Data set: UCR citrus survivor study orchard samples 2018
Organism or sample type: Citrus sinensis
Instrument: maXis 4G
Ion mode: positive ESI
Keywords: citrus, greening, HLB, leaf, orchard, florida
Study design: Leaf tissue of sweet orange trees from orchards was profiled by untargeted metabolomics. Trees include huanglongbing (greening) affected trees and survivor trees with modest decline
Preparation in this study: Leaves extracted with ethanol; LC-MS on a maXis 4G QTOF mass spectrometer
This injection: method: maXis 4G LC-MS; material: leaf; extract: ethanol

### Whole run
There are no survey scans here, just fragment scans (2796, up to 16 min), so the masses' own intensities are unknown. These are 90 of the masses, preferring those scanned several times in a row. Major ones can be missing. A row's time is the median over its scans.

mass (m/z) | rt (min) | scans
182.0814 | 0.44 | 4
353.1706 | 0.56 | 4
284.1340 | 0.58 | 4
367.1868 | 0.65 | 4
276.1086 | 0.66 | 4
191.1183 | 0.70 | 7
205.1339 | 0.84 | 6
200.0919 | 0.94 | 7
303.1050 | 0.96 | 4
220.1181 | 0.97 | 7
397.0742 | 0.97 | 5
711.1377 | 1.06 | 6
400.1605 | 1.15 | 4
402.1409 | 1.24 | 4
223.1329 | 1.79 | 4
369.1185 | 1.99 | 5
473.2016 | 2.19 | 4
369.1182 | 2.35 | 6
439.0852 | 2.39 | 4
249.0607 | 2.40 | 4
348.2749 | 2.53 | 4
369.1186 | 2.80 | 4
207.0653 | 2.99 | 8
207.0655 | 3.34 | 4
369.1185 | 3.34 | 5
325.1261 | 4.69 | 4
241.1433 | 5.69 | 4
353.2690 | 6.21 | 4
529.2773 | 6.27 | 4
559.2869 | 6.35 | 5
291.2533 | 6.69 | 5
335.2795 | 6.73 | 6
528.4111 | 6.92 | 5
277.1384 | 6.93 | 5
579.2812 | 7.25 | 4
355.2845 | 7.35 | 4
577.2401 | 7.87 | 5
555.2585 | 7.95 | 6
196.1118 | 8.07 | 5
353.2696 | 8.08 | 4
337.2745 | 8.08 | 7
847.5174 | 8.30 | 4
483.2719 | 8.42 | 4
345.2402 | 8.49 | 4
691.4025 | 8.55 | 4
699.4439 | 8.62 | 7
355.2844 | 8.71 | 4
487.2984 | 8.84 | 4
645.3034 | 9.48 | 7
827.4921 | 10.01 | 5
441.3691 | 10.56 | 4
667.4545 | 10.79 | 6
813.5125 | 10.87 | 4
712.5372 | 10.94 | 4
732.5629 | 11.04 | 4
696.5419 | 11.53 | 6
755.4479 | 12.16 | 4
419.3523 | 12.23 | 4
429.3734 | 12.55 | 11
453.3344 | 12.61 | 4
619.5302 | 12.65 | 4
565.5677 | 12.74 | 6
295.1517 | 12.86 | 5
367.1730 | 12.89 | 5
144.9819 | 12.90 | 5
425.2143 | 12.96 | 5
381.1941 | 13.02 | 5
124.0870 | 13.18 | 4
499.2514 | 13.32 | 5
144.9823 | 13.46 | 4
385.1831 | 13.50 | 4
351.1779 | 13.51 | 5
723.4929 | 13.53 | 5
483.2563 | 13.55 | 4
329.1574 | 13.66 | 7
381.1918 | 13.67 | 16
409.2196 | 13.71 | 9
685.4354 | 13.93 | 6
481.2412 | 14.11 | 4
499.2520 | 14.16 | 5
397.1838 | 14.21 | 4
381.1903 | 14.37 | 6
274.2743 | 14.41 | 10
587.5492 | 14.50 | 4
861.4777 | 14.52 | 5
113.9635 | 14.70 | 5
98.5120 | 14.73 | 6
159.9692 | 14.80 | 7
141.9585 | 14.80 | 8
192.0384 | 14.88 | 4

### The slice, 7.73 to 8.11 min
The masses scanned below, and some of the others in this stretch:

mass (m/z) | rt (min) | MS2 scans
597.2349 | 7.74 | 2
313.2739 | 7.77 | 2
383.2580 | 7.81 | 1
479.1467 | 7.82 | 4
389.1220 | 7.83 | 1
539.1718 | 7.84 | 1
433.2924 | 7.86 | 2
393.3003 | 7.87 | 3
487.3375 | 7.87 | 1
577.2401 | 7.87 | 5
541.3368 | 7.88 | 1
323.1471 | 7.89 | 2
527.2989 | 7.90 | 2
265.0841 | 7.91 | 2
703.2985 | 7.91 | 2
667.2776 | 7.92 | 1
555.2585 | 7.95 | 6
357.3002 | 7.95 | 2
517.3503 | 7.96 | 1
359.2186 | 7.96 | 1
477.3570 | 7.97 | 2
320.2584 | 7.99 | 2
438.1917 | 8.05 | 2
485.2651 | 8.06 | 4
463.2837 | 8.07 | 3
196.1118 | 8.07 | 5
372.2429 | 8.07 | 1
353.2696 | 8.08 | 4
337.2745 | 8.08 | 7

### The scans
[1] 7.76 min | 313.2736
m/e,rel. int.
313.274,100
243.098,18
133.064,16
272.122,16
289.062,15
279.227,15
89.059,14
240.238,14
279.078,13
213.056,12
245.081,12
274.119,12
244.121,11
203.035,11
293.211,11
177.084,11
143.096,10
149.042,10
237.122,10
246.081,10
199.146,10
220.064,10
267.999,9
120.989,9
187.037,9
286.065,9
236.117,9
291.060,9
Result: The ion is C19H37O3+. This ion alone may not settle the call. Some main peaks are unassigned, so the spectrum may be mixed.

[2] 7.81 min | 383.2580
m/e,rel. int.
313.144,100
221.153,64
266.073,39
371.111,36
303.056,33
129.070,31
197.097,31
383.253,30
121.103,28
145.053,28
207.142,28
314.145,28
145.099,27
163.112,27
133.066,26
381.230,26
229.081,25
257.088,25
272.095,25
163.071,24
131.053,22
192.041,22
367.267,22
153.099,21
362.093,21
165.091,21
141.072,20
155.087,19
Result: Best ion formula, uncertain: C25H35O3+. Some main peaks are unassigned, so the spectrum may be mixed.

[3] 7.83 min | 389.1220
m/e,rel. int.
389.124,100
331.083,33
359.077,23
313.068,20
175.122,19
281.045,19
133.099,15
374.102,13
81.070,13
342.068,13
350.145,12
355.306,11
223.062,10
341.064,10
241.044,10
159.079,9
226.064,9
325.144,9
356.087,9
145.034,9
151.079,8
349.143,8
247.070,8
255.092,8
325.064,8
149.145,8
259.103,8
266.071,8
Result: Best ion formula, uncertain: C20H21O8+. A better scan would help confirm this.

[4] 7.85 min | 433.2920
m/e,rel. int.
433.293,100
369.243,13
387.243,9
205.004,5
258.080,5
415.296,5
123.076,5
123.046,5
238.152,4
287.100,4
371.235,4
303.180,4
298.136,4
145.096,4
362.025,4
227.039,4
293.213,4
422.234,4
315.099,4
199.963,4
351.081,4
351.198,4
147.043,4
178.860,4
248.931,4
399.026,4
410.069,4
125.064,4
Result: Formula: undetermined. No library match.

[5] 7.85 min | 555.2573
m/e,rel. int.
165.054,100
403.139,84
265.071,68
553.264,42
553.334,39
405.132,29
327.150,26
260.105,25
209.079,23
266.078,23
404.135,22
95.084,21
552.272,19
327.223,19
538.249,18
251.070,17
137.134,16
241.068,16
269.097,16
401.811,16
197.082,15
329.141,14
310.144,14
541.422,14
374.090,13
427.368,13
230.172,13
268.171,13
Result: Best ion formula, uncertain: C29H40NaO9+.
Possible structures for C29H40O9 [M+Na]+ (probability):
  calactin, CC1CC(O)C2(O)OC3CC4(C=O)C(CCC5C4CCC4(C)C(C6=CC(=O)OC6)CCC54O)CC3OC2O1, p=25%
  none of these, p=75%
Annotated peaks:
  m/z 165.054 C9H9O3+
  m/z 209.079 C9H14NaO4+
  m/z 241.068 C9H14NaO6+
  m/z 251.070 C16H11O3+
  m/z 260.105 C15H16O4+•
  m/z 265.071 C13H13O6+
  m/z 266.078 C13H14O6+•
  m/z 269.097 C20H13O+
  m/z 403.139 C21H23O8+ loss of C8H17NaO

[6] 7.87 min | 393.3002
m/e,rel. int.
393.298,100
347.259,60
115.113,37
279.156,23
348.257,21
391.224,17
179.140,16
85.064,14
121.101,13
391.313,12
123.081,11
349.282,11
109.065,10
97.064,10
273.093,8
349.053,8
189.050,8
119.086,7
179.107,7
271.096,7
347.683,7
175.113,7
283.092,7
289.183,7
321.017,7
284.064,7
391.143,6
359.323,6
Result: Best ion formula, uncertain: C24H41O4+.

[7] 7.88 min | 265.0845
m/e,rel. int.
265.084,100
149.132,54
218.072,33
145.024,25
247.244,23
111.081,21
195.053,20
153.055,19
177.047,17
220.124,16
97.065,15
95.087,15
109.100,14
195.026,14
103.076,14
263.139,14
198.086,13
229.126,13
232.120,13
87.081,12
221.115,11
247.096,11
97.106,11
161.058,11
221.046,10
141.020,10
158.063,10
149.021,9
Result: Best ion formula, uncertain: C15H14NaO3+. This ion alone may not settle the call.

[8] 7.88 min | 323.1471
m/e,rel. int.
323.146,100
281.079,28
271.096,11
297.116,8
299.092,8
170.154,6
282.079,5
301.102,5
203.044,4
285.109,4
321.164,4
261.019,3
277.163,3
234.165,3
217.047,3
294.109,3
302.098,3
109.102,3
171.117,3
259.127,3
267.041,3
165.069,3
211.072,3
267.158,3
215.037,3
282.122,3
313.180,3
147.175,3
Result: Low-mass fragments fit 171.117 C13H15+, 170.154 C10H20NO+, 109.102 C8H13+. Formula: undetermined. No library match.

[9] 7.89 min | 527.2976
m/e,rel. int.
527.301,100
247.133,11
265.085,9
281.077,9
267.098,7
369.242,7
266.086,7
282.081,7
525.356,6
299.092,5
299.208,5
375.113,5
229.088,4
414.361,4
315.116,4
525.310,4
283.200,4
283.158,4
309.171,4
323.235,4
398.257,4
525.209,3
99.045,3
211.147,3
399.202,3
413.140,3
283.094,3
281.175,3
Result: Formula: undetermined. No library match.

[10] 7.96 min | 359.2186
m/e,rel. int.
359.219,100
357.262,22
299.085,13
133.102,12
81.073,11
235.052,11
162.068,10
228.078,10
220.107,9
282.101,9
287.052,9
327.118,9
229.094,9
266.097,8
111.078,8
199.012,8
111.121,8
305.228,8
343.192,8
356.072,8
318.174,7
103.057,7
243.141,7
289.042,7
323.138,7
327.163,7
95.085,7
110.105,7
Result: Best ion formula, uncertain: C20H32NaO4+. A better scan would help confirm this.

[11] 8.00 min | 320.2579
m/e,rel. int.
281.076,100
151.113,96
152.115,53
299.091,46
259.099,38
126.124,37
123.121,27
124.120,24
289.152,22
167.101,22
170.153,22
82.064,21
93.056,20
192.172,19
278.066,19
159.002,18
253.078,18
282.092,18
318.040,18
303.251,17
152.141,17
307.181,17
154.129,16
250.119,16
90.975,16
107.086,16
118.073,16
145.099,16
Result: Low-mass fragments fit 107.086 C8H11+. Formula: undetermined. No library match.

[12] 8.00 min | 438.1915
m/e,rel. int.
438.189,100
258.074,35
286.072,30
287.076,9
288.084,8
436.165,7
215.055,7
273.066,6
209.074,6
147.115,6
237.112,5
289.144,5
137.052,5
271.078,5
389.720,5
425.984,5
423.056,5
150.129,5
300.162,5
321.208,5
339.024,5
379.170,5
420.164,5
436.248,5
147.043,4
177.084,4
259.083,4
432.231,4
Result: Low-mass fragments fit 150.129 C10H16N+. Formula: undetermined. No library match.

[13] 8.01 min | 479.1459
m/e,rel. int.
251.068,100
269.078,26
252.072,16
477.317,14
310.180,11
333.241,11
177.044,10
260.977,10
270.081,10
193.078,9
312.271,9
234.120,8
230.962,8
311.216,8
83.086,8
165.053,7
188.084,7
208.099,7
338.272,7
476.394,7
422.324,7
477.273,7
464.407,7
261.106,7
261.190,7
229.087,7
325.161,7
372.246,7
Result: Best ion formula, uncertain: C28H24NaO6+. A better scan would help confirm this.
Annotated peaks:
  m/z 83.086 C6H11+
  m/z 165.053 C7H10NaO3+
  m/z 251.068 C14H12NaO3+
  m/z 269.078 C14H14NaO4+

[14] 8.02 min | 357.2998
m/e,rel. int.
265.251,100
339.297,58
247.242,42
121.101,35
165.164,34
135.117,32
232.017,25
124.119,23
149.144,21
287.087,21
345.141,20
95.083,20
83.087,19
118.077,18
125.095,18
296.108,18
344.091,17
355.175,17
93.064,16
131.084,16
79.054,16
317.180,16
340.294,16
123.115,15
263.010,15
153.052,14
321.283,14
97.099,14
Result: Best ion formula, uncertain: C21H41O4+. Some main peaks are unassigned, so the spectrum may be mixed.

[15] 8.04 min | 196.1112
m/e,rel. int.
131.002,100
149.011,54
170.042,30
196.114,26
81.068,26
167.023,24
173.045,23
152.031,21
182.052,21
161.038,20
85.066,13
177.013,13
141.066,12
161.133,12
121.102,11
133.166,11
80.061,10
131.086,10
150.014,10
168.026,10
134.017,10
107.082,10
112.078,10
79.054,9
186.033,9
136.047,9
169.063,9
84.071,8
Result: Low-mass fragments fit 131.086 C10H11+, 107.082 C3H11N2O2+, 79.054 C6H7+. Formula: undetermined. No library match.

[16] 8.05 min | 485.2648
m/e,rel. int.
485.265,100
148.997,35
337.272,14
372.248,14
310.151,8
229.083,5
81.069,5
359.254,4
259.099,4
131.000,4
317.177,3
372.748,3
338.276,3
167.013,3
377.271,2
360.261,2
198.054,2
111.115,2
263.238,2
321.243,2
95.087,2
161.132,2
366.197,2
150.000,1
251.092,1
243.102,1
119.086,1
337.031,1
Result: Tentatively CCCCCC=CCC=CCCCCCCCC(=O)OCC(O)COP(=O)(O)OCC or a related isomer (C23H43O7P, [M+Na]+). Likely class: Glycerophospholipids.
Possible structures for C23H43O7P [M+Na]+ (probability):
  CCCCCC=CCC=CCCCCCCCC(=O)OCC(O)COP(=O)(O)OCC, p=23%
  CCCCCC=CCC=CCCCCCCCC(=O)OCC(O)COP(=O)(OC)OC (in silico), p=9%
  none of these, p=68%
Annotated peaks:
  m/z 148.997 C2H7NaO4P+
  m/z 161.132 C12H17+
  m/z 263.238 C18H31O+
  m/z 321.243 C20H33O3+
  m/z 337.272 C19H38NaO3+ loss of C4H5O4P
  m/z 359.254 C21H36NaO3+ loss of C2H7O4P
  m/z 485.265 C23H43NaO7P+ precursor

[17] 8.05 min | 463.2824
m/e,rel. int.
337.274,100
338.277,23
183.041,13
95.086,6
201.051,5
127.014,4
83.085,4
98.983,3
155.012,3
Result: Elutes with scan 16, and the two masses fit one molecule, C23H43O7P, as [M+Na]+ there and [M+H]+ here. Tentatively CCCCCC=CCC=CCCCCCCCC(=O)OCC(O)COP(=O)(O)OCC or a related isomer (C23H43O7P, [M+H]+).
Possible structures for C23H43O7P [M+H]+ (probability):
  CCCCCC=CCC=CCCCCCCCC(=O)OCC(O)COP(=O)(O)OCC, p=41%
  CCCCCC=CCC=CCCCCCCCC(=O)OC(CO)COP(=O)(O)OCC (in silico), p=5%
  none of these, p=54%
Annotated peaks:
  m/z 95.086 C7H11+
  m/z 183.041 C5H12O5P+
  m/z 201.051 C5H14O6P+
  m/z 337.274 C21H37O3+ loss of C2H7O4P

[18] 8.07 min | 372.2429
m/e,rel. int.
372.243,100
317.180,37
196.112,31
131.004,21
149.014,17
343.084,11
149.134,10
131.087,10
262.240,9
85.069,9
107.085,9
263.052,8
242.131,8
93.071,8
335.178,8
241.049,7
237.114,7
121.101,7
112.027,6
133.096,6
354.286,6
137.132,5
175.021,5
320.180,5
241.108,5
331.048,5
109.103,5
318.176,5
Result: Low-mass fragments fit 137.132 C10H17+, 121.101 C9H13+, 107.085 C8H11+, 93.071 C7H9+. Formula: undetermined. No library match.

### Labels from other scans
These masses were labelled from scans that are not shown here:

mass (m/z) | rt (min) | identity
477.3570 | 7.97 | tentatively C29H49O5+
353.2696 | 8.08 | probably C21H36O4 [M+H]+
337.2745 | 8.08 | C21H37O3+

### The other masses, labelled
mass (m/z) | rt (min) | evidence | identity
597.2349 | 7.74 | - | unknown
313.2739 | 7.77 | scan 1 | probably C19H37O3+ (the spectrum may be mixed)
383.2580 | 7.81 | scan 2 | tentatively C25H35O3+ (the spectrum may be mixed)
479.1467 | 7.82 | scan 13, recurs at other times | tentatively C28H24NaO6+ (perhaps background, or a peak's tail)
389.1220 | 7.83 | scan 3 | tentatively C20H21O8+
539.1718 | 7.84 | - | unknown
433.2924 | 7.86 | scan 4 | unknown
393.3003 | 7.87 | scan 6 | tentatively C24H41O4+
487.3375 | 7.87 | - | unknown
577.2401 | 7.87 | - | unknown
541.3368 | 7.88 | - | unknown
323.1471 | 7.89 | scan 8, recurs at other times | unknown (perhaps background, or a peak's tail)
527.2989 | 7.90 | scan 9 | unknown
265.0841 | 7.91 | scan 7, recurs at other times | tentatively C15H14NaO3+ (perhaps background, or a peak's tail)
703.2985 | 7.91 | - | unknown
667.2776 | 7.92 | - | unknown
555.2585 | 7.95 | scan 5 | tentatively C29H40NaO9+
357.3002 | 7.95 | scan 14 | tentatively C21H41O4+ (the spectrum may be mixed)
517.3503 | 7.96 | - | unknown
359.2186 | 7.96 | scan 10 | tentatively C20H32NaO4+
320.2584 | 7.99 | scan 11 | unknown
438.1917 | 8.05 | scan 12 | unknown
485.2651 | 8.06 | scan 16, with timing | probably [M+Na]+ of the molecule that gives 463.2837 (tentatively CCCCCC=CCC=CCCCCCCCC(=O)OCC(O)COP(=O)(O)OCC or an isomer)
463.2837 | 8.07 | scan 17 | tentatively CCCCCC=CCC=CCCCCCCCC(=O)OCC(O)COP(=O)(O)OCC or an isomer, C23H43O7P [M+H]+
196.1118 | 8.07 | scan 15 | unknown
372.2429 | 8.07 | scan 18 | unknown

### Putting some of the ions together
- At 8.07 min, 2 masses probably come from one molecule, tentatively CCCCCC=CCC=CCCCCCCCC(=O)OCC(O)COP(=O)(O)OCC or an isomer (C23H43O7P): 463.2837 [M+H]+ and 485.2651 [M+Na]+.